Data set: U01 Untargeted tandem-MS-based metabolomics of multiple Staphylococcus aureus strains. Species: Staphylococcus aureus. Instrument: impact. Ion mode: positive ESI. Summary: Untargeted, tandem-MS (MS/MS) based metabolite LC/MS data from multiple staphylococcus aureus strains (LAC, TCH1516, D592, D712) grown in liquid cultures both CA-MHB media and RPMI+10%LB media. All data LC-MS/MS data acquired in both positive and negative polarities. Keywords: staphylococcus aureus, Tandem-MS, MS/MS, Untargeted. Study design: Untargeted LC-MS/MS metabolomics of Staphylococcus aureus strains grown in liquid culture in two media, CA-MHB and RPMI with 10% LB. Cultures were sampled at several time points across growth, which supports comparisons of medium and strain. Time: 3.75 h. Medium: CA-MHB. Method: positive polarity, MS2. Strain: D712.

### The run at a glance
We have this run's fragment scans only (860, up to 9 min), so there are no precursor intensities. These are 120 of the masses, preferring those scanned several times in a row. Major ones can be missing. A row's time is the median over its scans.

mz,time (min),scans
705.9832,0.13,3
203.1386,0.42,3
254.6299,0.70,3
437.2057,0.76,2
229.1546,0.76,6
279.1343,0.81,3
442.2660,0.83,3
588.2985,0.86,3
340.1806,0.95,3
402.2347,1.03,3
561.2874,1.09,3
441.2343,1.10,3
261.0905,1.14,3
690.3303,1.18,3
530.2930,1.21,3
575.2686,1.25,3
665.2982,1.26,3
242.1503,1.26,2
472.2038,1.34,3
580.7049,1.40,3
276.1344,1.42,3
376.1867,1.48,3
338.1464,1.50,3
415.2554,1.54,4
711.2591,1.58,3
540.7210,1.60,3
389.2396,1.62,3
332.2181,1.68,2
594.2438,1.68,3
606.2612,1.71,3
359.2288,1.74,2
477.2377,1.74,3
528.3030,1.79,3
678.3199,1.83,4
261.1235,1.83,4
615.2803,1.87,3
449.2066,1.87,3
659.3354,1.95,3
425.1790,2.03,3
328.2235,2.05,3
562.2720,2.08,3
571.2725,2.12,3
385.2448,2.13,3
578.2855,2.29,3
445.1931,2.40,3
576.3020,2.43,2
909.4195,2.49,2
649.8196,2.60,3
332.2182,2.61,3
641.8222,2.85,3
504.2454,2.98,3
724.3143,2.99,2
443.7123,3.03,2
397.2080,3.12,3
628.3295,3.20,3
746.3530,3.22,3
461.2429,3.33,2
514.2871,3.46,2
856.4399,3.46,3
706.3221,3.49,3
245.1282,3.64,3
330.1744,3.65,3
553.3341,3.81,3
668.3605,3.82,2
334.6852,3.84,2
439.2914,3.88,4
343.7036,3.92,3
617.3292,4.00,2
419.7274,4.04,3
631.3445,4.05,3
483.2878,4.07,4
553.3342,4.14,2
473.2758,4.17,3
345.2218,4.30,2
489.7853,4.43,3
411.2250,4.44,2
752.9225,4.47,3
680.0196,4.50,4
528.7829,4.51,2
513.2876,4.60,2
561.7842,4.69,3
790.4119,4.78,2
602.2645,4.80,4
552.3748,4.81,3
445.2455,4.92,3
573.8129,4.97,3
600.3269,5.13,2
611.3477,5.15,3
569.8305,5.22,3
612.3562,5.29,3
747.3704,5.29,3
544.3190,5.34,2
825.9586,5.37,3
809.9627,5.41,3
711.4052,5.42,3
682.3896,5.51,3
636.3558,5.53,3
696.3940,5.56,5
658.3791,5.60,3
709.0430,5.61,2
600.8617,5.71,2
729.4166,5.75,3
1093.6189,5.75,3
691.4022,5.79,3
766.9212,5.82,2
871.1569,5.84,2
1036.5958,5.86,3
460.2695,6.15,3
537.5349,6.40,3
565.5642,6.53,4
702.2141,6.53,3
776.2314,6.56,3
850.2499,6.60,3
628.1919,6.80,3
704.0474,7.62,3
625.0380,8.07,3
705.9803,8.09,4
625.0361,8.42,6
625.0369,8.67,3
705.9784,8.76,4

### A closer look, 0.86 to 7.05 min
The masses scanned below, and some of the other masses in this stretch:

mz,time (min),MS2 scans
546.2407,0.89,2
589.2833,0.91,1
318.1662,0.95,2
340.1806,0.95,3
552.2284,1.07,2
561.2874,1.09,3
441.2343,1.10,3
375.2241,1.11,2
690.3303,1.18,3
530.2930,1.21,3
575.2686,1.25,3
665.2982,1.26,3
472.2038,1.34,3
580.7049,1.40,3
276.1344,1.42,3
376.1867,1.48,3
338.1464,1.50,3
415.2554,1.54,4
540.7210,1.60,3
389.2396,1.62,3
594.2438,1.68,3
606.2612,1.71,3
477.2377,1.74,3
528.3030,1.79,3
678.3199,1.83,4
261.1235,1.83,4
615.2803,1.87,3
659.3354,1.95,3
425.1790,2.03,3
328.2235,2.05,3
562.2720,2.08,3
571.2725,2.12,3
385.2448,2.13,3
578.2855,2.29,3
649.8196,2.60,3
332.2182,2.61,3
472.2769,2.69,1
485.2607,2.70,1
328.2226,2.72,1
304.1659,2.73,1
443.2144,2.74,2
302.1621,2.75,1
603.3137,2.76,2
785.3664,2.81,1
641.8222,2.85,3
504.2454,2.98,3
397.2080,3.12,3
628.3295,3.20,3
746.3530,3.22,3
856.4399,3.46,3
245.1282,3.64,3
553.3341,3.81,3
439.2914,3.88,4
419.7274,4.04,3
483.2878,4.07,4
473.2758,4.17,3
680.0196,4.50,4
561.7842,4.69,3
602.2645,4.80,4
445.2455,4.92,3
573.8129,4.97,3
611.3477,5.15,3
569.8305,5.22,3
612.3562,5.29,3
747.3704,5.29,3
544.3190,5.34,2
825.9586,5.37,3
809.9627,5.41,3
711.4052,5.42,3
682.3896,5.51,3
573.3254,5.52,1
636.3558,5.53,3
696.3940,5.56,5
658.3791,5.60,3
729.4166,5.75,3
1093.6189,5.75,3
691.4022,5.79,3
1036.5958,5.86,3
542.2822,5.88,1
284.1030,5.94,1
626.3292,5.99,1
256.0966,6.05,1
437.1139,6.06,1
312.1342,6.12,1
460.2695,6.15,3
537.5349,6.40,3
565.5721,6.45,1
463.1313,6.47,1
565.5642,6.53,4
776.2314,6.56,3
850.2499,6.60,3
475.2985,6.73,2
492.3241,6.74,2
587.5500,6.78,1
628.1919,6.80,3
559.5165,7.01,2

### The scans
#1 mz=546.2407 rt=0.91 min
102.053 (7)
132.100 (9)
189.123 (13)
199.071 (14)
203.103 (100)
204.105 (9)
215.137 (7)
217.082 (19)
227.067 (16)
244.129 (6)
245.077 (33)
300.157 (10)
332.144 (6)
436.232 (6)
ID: Best ion formula, uncertain: C22H36N5O11+. Estimated probability 0.61.
Assigned peaks: 332.144 = C13H22N3O7+; 300.157 = C18H22NO3+; 245.077 = C9H13N2O6+; 227.067 = C9H11N2O5+; 217.082 = C8H13N2O5+; 215.137 = C10H19N2O3+; 203.103 = C8H15N2O4+; 199.071 = C8H11N2O4+; 189.123 = C8H17N2O3+

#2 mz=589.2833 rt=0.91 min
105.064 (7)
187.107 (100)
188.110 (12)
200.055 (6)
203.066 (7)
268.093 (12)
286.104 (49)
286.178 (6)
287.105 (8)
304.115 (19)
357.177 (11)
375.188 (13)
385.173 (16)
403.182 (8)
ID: Best ion formula, uncertain: C24H41N6O11+. Estimated probability 0.55.
Assigned peaks: 286.178 = C18H24NO2+; 187.107 = C8H15N2O3+

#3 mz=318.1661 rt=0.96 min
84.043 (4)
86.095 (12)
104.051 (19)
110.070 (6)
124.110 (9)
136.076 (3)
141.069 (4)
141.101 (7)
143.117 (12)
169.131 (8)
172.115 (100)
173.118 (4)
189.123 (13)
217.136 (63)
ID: Composition C13H24N3O6+; not identified further. This scan alone may not settle the call. Much of the strong signal is not assigned to this ion.

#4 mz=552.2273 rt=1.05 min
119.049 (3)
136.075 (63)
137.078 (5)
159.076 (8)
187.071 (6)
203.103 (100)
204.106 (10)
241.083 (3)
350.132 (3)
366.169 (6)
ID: [M+H]+ of C24H33N5O10; a weak lead is CC(NC(=O)C(N)CC(=O)O)C(=O)NC(Cc1ccc(O)cc1)C(=O)N1CCCC1C(=O)NC(CO)C(=O)O or something close to it. Estimated probability 0.55. Class: Polypeptides.
Assigned peaks: 366.169 = C22H24NO4+; 203.103 = C8H15N2O4+; 187.071 = C7H11N2O4+; 159.076 = C6H11N2O3+; 136.075 = C8H10NO+

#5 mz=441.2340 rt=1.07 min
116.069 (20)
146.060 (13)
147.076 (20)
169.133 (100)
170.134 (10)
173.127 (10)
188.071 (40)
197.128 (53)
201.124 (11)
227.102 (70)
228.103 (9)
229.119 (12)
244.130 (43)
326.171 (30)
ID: Ion C20H33N4O7+, likely [M+H]+ of C20H32N4O7; structure open. This scan alone may not settle the call. Estimated probability 0.77.
Assigned peaks: 326.171 = C15H24N3O5+; 229.119 = C10H17N2O4+; 227.102 = C10H15N2O4+; 201.124 = C9H17N2O3+; 197.128 = C10H17N2O2+; 188.071 = C11H10NO2+; 173.127 = C8H17N2O2+; 169.133 = C9H17N2O+; 147.076 = C5H11N2O3+; 146.060 = C9H8NO+

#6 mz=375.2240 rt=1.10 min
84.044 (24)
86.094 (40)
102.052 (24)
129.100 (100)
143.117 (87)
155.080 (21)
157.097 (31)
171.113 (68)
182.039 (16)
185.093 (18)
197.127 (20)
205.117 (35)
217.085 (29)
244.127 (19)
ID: Ion C16H31N4O6+, likely [M+H]+ of C16H30N4O6; structure open. Estimated probability 0.77.
Assigned peaks: 244.127 = C10H18N3O4+; 217.085 = C13H13O3+; 205.117 = C8H17N2O4+; 197.127 = C10H17N2O2+; 182.039 = C3H8N3O6+; 171.113 = C8H15N2O2+; 157.097 = C7H13N2O2+; 155.080 = C7H11N2O2+; 143.117 = C7H15N2O+; 129.100 = C6H13N2O+; 84.044 = C4H6NO+

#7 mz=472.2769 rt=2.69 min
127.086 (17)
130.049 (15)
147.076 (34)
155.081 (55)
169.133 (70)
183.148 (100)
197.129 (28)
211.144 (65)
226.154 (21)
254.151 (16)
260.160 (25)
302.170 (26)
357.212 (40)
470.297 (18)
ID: Ion C21H38N5O7+, likely [M+H]+ of C21H37N5O7; structure open. Estimated probability 0.80. Class: Polypeptides.
Assigned peaks: 357.212 = C16H29N4O5+; 302.170 = C13H24N3O5+; 260.160 = C11H22N3O4+; 226.154 = C11H20N3O2+; 211.144 = C11H19N2O2+; 197.129 = C10H17N2O2+; 183.148 = C10H19N2O+; 169.133 = C9H17N2O+; 155.081 = C7H11N2O2+; 147.076 = C5H11N2O3+; 130.049 = C5H8NO3+; 127.086 = C6H11N2O+

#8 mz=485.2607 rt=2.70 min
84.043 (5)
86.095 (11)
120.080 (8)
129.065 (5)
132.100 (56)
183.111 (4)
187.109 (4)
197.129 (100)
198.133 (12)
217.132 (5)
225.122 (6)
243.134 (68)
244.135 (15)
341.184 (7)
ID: Composition C22H37N4O8+; not identified further. This scan alone may not settle the call. Estimated probability 0.96.
Assigned peaks: 341.184 = C20H25N2O3+; 243.134 = C11H19N2O4+; 225.122 = C11H17N2O3+; 217.132 = C13H17N2O+; 197.129 = C10H17N2O2+; 183.111 = C9H15N2O2+; 132.100 = C6H14NO2+; 129.065 = C5H9N2O2+; 120.080 = C8H10N+; 86.095 = C5H12N+; 84.043 = C4H6NO+

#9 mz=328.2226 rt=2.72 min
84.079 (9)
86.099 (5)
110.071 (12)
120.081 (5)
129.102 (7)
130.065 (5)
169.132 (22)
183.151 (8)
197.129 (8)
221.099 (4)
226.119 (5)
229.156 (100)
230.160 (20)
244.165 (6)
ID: Ion C16H30N3O4+, likely [M+H]+ of C16H29N3O4; structure open. Estimated probability 0.95.
Assigned peaks: 244.165 = C11H22N3O3+ loss of C5H8O; 197.129 = C10H17N2O2+; 169.132 = C9H17N2O+; 130.065 = C9H8N+; 129.102 = C6H13N2O+; 120.081 = C8H10N+; 110.071 = C5H8N3+; 84.079 = C5H10N+

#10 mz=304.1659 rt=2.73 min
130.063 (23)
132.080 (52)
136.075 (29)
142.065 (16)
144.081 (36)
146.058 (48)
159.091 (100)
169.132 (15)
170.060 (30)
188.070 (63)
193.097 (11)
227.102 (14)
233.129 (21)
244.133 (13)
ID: Likely Val-trp, CC(C)C(N)C(=O)NC(Cc1c[nH]c2ccccc12)C(=O)O or a close isomer (C16H21N3O3, [M+H]+). Estimated probability 0.76. Class: Carboxylic acids and derivatives.
Chance of each structure for C16H21N3O3 [M+H]+: Val-trp, CC(C)C(N)C(=O)NC(Cc1c[nH]c2ccccc12)C(=O)O, p=0.21; tryptophylvaline, CC(C)C(NC(=O)C(N)Cc1c[nH]c2ccccc12)C(=O)O, p=0.13; none of these, p=0.66
Assigned peaks: 244.133 = C15H18NO2+ loss of CH4N2O; 233.129 = C13H17N2O2+ loss of C3H5NO; 193.097 = C10H13N2O2+; 188.070 = C11H10NO2+; 170.060 = C11H8NO+; 169.132 = C9H17N2O+; 159.091 = C10H11N2+; 146.058 = C9H8NO+; 144.081 = C10H10N+; 142.065 = C10H8N+; 136.075 = C8H10NO+; 132.080 = C9H10N+; 130.063 = C9H8N+

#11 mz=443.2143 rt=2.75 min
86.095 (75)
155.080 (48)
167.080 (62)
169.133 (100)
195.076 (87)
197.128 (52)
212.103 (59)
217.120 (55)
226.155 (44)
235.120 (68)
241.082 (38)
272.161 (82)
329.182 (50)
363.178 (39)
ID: Ion C19H31N4O8+, likely [M+H-H2O]+ of C19H32N4O9; structure open. This scan alone may not settle the call. Estimated probability 0.72.
Assigned peaks: 329.182 = C14H25N4O5+; 241.082 = C10H13N2O5+; 235.120 = C16H15N2+; 217.120 = C14H17O2+; 212.103 = C9H14N3O3+; 197.128 = C10H17N2O2+; 195.076 = C9H11N2O3+; 169.133 = C9H17N2O+; 167.080 = C8H11N2O2+; 155.080 = C7H11N2O2+; 86.095 = C5H12N+

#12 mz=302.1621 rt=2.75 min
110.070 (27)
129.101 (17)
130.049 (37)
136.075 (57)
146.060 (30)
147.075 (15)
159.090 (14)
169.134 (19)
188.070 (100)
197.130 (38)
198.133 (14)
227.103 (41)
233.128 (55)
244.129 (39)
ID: By mass alone: 169.134 C9H17N2O+. No confident formula. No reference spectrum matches.

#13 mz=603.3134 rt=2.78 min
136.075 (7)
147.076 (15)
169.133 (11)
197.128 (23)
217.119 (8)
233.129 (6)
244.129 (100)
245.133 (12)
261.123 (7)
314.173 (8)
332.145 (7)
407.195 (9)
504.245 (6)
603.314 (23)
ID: Likely CC(C)C(N)C(=O)N1CCCC1C(=O)NC(Cc1ccc(O)cc1)C(=O)N1CCCC1C(=O)NC(CCC(N)=O)C(=O)O or a close isomer (C29H42N6O8, [M+H]+). Estimated probability 0.79. Class: Polypeptides.
Assigned peaks: 603.314 = precursor; 504.245 = C24H34N5O7+ loss of C5H9NO; 407.195 = C24H27N2O4+; 314.173 = C19H24NO3+; 261.123 = C14H17N2O3+; 233.129 = C13H17N2O2+; 217.119 = C10H13N6+; 197.128 = C10H17N2O2+; 169.133 = C9H17N2O+; 147.076 = C5H11N2O3+; 136.075 = C8H10NO+

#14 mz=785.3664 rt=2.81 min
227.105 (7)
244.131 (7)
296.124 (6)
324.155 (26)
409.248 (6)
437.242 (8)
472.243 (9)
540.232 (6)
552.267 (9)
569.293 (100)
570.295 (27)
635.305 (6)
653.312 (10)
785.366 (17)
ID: Best ion formula, uncertain: C33H53N8O14+. Estimated probability 0.59.

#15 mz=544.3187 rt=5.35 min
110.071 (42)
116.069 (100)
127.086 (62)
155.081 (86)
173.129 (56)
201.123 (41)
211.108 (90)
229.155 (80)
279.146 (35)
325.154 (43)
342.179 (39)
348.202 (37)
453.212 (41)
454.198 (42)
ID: By mass alone: 116.069 C5H10NO2+. No confident formula. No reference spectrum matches.

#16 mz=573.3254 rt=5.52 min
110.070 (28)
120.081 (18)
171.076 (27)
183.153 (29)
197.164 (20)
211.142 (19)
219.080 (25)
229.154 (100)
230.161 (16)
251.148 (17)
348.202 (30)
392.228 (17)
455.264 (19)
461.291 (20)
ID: Best ion formula, uncertain: C25H45N6O9+. Estimated probability 0.51.
Assigned peaks: 230.161 = C9H20N5O2+; 229.154 = C11H21N2O3+; 219.080 = C16H11O+; 211.142 = C11H19N2O2+; 197.164 = C11H21N2O+; 171.076 = C7H11N2O3+; 120.081 = C8H10N+; 110.070 = C5H8N3+

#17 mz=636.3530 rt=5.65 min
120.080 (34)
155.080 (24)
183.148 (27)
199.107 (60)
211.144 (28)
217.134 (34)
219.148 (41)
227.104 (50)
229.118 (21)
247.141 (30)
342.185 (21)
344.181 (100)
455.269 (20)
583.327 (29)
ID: No confident formula. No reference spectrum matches.

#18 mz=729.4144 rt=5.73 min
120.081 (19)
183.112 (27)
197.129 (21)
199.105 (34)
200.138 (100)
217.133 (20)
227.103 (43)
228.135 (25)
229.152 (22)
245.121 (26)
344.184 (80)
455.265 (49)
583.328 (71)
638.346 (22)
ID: Mass differences fit C3H9NO2 to 638.346. By mass alone: 120.081 C8H10N+. Possible markers: 120.081 (phenylalanine immonium). No confident formula. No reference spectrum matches.

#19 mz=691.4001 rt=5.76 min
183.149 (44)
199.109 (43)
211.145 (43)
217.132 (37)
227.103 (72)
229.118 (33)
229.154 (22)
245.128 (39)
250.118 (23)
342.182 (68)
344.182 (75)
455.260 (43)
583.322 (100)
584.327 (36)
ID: No confident formula. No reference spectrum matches.

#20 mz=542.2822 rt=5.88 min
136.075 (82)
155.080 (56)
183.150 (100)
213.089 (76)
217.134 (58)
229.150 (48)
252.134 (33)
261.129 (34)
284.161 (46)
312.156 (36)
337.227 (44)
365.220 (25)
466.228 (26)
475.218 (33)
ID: No confident formula. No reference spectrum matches.

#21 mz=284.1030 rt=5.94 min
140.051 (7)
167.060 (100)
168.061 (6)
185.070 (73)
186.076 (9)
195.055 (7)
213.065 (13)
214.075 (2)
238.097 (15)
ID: [M+H]+ of C15H13N3O3; best candidate, uncertain: 2-(9H-pyrido[3,4-b]indole-3-carbonylamino)propanoic acid, CC(NC(=O)c1cc2c(cn1)[nH]c1ccccc12)C(=O)O. Estimated probability 0.51. Class: Indoles and derivatives.
Chance of each structure for C15H13N3O3 [M+H]+: 2-(9H-pyrido[3,4-b]indole-3-carbonylamino)propanoic acid, CC(NC(=O)c1cc2c(cn1)[nH]c1ccccc12)C(=O)O, p=0.51; CC(NC(=O)c1nccc2c1[nH]c1ccccc12)C(=O)O (in silico), p=0.08; none of these, p=0.41
Assigned peaks: 238.097 = C14H12N3O+ loss of CH2O2; 213.065 = C12H9N2O2+ loss of C3H5NO; 195.055 = C12H7N2O+ loss of C3H7NO2; 185.070 = C11H9N2O+ loss of C4H5NO2; 167.060 = C11H7N2+

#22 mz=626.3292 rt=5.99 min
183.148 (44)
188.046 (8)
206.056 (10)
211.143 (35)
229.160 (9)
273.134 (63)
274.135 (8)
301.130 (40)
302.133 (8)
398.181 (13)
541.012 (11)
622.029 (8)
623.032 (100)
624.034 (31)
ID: Ion C31H44N7O7+, likely [M+H]+ of C31H43N7O7; structure open. Estimated probability 0.94.
Assigned peaks: 398.181 = C20H24N5O4+; 211.143 = C11H19N2O2+; 206.056 = C9H8N3O3+; 183.148 = C10H19N2O+

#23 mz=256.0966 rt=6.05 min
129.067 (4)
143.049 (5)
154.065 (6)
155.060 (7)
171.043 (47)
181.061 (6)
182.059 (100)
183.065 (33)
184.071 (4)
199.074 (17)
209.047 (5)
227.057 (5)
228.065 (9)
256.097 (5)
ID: Ion C15H14NO3+, likely [M+H]+ of C15H13NO3; structure open. Estimated probability 0.74.
Assigned peaks: 256.097 = precursor; 228.065 = C13H10NO3+ loss of C2H4; 199.074 = C13H11O2+ loss of C2H3NO; 182.059 = C12H8NO+ loss of C3H6O2; 171.043 = C11H7O2+ loss of C4H7NO; 154.065 = C11H8N+; 143.049 = C10H7O+

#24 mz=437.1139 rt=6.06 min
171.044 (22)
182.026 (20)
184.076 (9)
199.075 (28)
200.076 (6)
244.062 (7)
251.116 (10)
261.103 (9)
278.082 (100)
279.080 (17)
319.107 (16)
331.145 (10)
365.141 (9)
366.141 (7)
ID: Composition C21H22N2NaO5S+; not identified further. This scan alone may not settle the call. Estimated probability 0.96.
Assigned peaks: 331.145 = C21H19N2O2+; 244.062 = C10H14NO4S+; 182.026 = C8H8NO2S+

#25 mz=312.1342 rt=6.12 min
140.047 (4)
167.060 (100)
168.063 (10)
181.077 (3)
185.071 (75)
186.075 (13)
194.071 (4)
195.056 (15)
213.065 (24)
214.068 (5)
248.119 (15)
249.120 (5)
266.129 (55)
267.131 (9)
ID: [M+H]+ of C17H17N3O3; best candidate, uncertain: CC(C)C(NC(=O)c1cc2c(cn1)[nH]c1ccccc12)C(=O)O. Estimated probability 0.58.
Chance of each structure for C17H17N3O3 [M+H]+: CC(C)C(NC(=O)c1cc2c(cn1)[nH]c1ccccc12)C(=O)O, p=0.58; CC(C)C(NC(=O)c1nccc2c1[nH]c1ccccc12)C(=O)O (in silico), p=0.05; none of these, p=0.37
Assigned peaks: 266.129 = C16H16N3O+ loss of CH2O2; 248.119 = C16H14N3+ loss of CH2O2 + H2O; 213.065 = C12H9N2O2+ loss of C5H9NO; 194.071 = C12H8N3+; 185.071 = C11H9N2O+; 167.060 = C11H7N2+; 140.047 = C10H6N+

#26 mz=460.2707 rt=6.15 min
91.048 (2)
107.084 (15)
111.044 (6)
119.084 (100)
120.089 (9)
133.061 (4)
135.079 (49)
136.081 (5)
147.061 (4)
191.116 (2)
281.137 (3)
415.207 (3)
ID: Composition C26H38NO6+; not identified further. This scan alone may not settle the call. Estimated probability 0.95.
Assigned peaks: 135.079 = C9H11O+; 119.084 = C9H11+; 111.044 = C6H7O2+; 107.084 = C8H11+

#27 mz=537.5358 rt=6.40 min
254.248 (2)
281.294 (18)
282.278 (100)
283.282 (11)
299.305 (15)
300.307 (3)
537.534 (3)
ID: [M+H]+ of C34H68N2O2; a weak lead is N-[2-(hexadecanoylamino)ethyl]hexadecanamide, CCCCCCCCCCCCCCCC(=O)NCCNC(=O)CCCCCCCCCCCCCCC or something close to it. Estimated probability 0.68. Class: Fatty Acyls.
Assigned peaks: 537.534 = precursor; 299.305 = C18H39N2O+; 282.278 = C18H36NO+; 281.294 = C18H37N2+

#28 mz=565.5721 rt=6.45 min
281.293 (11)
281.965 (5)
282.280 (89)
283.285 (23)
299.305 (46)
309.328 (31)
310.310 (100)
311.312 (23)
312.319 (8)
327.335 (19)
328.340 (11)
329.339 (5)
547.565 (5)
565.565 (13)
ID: Likely N-[2-(hexadecanoylamino)ethyl]octadecanamide, CCCCCCCCCCCCCCCCCC(=O)NCCNC(=O)CCCCCCCCCCCCCCC or a close isomer (C36H72N2O2, [M+H]+). Estimated probability 0.72.
Assigned peaks: 565.565 = precursor; 327.335 = C20H43N2O+; 310.310 = C20H40NO+; 309.328 = C20H41N2+; 299.305 = C18H39N2O+; 282.280 = C18H36NO+; 281.293 = C18H37N2+

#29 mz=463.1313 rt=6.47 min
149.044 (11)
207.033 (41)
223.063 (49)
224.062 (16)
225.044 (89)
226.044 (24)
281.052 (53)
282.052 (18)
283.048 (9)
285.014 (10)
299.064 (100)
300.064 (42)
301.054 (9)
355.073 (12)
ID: No confident formula. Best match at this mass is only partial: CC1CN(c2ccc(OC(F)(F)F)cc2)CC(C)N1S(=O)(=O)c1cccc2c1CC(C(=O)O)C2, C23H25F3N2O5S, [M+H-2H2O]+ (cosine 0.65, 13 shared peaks).

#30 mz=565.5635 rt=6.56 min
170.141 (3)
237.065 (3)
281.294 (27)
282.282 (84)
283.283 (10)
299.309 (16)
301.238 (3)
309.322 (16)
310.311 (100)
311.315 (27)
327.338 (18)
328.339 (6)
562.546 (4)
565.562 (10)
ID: Likely N-[2-(hexadecanoylamino)ethyl]octadecanamide, CCCCCCCCCCCCCCCCCC(=O)NCCNC(=O)CCCCCCCCCCCCCCC or a close isomer (C36H72N2O2, [M+H]+).

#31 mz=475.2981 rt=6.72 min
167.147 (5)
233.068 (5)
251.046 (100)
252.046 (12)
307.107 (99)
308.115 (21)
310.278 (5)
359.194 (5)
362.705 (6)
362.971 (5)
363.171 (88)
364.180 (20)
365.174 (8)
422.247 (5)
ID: Ion C28H44O4P+, likely [M+H]+ of C28H43O4P; structure open. Estimated probability 0.88. Class: Organic phosphoric acids and derivatives.
Assigned peaks: 363.171 = C20H28O4P+; 307.107 = C16H20O4P+

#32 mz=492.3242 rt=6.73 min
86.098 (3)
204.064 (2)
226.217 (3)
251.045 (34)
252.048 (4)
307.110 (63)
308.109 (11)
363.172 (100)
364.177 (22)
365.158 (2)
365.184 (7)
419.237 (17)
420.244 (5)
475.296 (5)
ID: Comes out with scan 31, and together they fit one molecule, C28H43O4P, as [M+H]+ there and [M+NH4]+ here. [M+NH4]+ of C28H43O4P; best candidate, uncertain: bis(2,4-ditert-butylphenyl) hydrogen phosphate, CC(C)(C)c1ccc(OP(=O)(O)Oc2ccc(C(C)(C)C)cc2C(C)(C)C)c(C(C)(C)C)c1. Estimated probability 0.63. Class: Organic phosphoric acids and derivatives.
Chance of each structure for C28H43O4P [M+NH4]+: bis(2,4-ditert-butylphenyl) hydrogen phosphate, CC(C)(C)c1ccc(OP(=O)(O)Oc2ccc(C(C)(C)C)cc2C(C)(C)C)c(C(C)(C)C)c1, p=0.63; bis(2,6-ditert-butylphenyl) hydrogen phosphate, CC(C)(C)c1cccc(C(C)(C)C)c1OP(=O)(O)Oc1c(C(C)(C)C)cccc1C(C)(C)C, p=0.04; bis(3,5-ditert-butylphenyl) hydrogen phosphate, CC(C)(C)c1cc(OP(=O)(O)Oc2cc(C(C)(C)C)cc(C(C)(C)C)c2)cc(C(C)(C)C)c1, p=0.03; none of these, p=0.30
Assigned peaks: 475.296 = C28H44O4P+ loss of NH3; 365.184 = C20H30O4P+; 363.172 = C20H28O4P+; 307.110 = C16H20O4P+; 251.045 = C12H12O4P+

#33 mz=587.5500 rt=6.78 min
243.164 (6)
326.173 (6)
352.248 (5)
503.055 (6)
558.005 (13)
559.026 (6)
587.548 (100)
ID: Composition C36H72N2NaO2+; not identified further. This ion alone may not settle the call.

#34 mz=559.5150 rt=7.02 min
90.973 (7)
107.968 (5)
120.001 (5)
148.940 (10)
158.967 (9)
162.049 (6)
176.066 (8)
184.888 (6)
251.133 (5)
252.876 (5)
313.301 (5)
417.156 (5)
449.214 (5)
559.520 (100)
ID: Best ion formula, uncertain: C34H68N2NaO2+. This ion alone may not settle the call.

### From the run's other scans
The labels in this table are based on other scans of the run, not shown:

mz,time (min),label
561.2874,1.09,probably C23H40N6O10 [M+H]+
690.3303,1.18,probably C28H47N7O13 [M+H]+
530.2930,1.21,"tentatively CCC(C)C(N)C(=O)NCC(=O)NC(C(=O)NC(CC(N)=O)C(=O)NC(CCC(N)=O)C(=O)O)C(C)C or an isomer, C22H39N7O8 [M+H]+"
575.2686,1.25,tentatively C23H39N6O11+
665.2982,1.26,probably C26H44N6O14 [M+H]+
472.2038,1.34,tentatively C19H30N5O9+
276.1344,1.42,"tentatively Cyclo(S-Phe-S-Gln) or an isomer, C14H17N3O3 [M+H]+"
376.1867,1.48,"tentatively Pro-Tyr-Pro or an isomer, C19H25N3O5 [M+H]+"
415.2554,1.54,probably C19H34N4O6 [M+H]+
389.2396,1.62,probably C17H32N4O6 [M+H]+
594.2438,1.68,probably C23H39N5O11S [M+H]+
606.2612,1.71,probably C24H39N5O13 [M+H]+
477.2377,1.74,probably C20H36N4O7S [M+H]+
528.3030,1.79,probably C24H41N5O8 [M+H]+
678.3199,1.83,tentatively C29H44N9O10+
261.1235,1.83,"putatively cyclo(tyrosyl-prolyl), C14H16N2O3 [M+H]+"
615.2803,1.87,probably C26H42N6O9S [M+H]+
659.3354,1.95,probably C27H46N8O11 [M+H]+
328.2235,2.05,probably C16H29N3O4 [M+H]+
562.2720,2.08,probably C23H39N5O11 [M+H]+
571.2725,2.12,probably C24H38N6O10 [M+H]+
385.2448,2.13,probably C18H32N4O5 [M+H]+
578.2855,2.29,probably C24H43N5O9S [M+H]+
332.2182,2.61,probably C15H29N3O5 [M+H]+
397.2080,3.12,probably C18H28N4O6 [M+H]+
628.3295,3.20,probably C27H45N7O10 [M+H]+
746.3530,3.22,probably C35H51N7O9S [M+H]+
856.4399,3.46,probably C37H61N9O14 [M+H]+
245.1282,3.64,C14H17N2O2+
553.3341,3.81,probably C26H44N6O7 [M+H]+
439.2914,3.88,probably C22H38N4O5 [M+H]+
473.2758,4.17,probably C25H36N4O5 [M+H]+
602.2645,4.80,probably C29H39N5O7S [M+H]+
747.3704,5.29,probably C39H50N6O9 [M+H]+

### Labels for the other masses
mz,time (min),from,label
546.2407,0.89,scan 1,tentatively C22H36N5O11+
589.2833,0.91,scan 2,tentatively C24H41N6O11+
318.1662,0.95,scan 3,probably C13H24N3O6+ (the spectrum may be mixed)
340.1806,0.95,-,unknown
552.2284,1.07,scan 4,"tentatively CC(NC(=O)C(N)CC(=O)O)C(=O)NC(Cc1ccc(O)cc1)C(=O)N1CCCC1C(=O)NC(CO)C(=O)O or an isomer, C24H33N5O10 [M+H]+"
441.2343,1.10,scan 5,probably C20H32N4O7 [M+H]+
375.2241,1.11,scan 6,probably C16H30N4O6 [M+H]+
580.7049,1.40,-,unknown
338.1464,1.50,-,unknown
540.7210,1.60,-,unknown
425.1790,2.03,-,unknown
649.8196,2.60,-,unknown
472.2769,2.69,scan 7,probably C21H37N5O7 [M+H]+
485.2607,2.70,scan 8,probably C22H37N4O8+
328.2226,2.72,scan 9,probably C16H29N3O4 [M+H]+
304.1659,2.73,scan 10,"likely Val-trp or an isomer, C16H21N3O3 [M+H]+"
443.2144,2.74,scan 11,probably C19H32N4O9 [M+H-H2O]+
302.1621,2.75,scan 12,unknown
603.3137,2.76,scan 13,"likely CC(C)C(N)C(=O)N1CCCC1C(=O)NC(Cc1ccc(O)cc1)C(=O)N1CCCC1C(=O)NC(CCC(N)=O)C(=O)O or an isomer, C29H42N6O8 [M+H]+"
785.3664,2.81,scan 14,tentatively C33H53N8O14+
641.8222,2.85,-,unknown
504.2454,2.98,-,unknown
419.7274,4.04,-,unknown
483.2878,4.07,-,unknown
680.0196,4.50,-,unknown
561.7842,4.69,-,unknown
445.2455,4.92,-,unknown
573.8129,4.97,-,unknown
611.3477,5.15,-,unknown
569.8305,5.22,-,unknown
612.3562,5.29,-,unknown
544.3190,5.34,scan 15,unknown
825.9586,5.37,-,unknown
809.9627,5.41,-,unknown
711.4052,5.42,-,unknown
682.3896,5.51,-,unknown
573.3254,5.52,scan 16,tentatively C25H45N6O9+
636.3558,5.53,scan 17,unknown
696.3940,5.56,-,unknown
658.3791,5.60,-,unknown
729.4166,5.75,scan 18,unknown
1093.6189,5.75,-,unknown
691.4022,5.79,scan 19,unknown
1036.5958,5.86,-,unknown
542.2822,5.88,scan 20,unknown
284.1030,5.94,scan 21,"tentatively 2-(9H-pyrido[3,4-b]indole-3-carbonylamino)propanoic acid, C15H13N3O3 [M+H]+"
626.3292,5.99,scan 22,probably C31H43N7O7 [M+H]+
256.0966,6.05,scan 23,probably C15H13NO3 [M+H]+
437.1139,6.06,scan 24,probably C21H22N2NaO5S+
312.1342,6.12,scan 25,"tentatively CC(C)C(NC(=O)c1cc2c(cn1)[nH]c1ccccc12)C(=O)O, C17H17N3O3 [M+H]+"
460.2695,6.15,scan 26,probably C26H38NO6+
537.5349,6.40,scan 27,"tentatively N-[2-(hexadecanoylamino)ethyl]hexadecanamide or an isomer, C34H68N2O2 [M+H]+, usually a lab contaminant"
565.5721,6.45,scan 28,"likely N-[2-(hexadecanoylamino)ethyl]octadecanamide or an isomer, C36H72N2O2 [M+H]+, usually a lab contaminant"
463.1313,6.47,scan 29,unknown
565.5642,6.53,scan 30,"likely N-[2-(hexadecanoylamino)ethyl]octadecanamide or an isomer, C36H72N2O2 [M+H]+, usually a lab contaminant"
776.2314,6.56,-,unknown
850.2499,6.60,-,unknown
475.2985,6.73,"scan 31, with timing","probably [M+H]+ of the molecule that gives 492.3241 (C28H43O4P), usually a lab contaminant"
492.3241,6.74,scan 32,"tentatively bis(2,4-ditert-butylphenyl) hydrogen phosphate, C28H43O4P [M+NH4]+, usually a lab contaminant"
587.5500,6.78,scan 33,probably C36H72N2NaO2+
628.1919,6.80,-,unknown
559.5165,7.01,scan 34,tentatively C34H68N2NaO2+

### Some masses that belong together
- At 6.74 min, 2 masses probably come from one molecule, tentatively bis(2,4-ditert-butylphenyl) hydrogen phosphate (C28H43O4P), usually a lab contaminant: 492.3241 [M+NH4]+ and 475.2985 [M+H]+.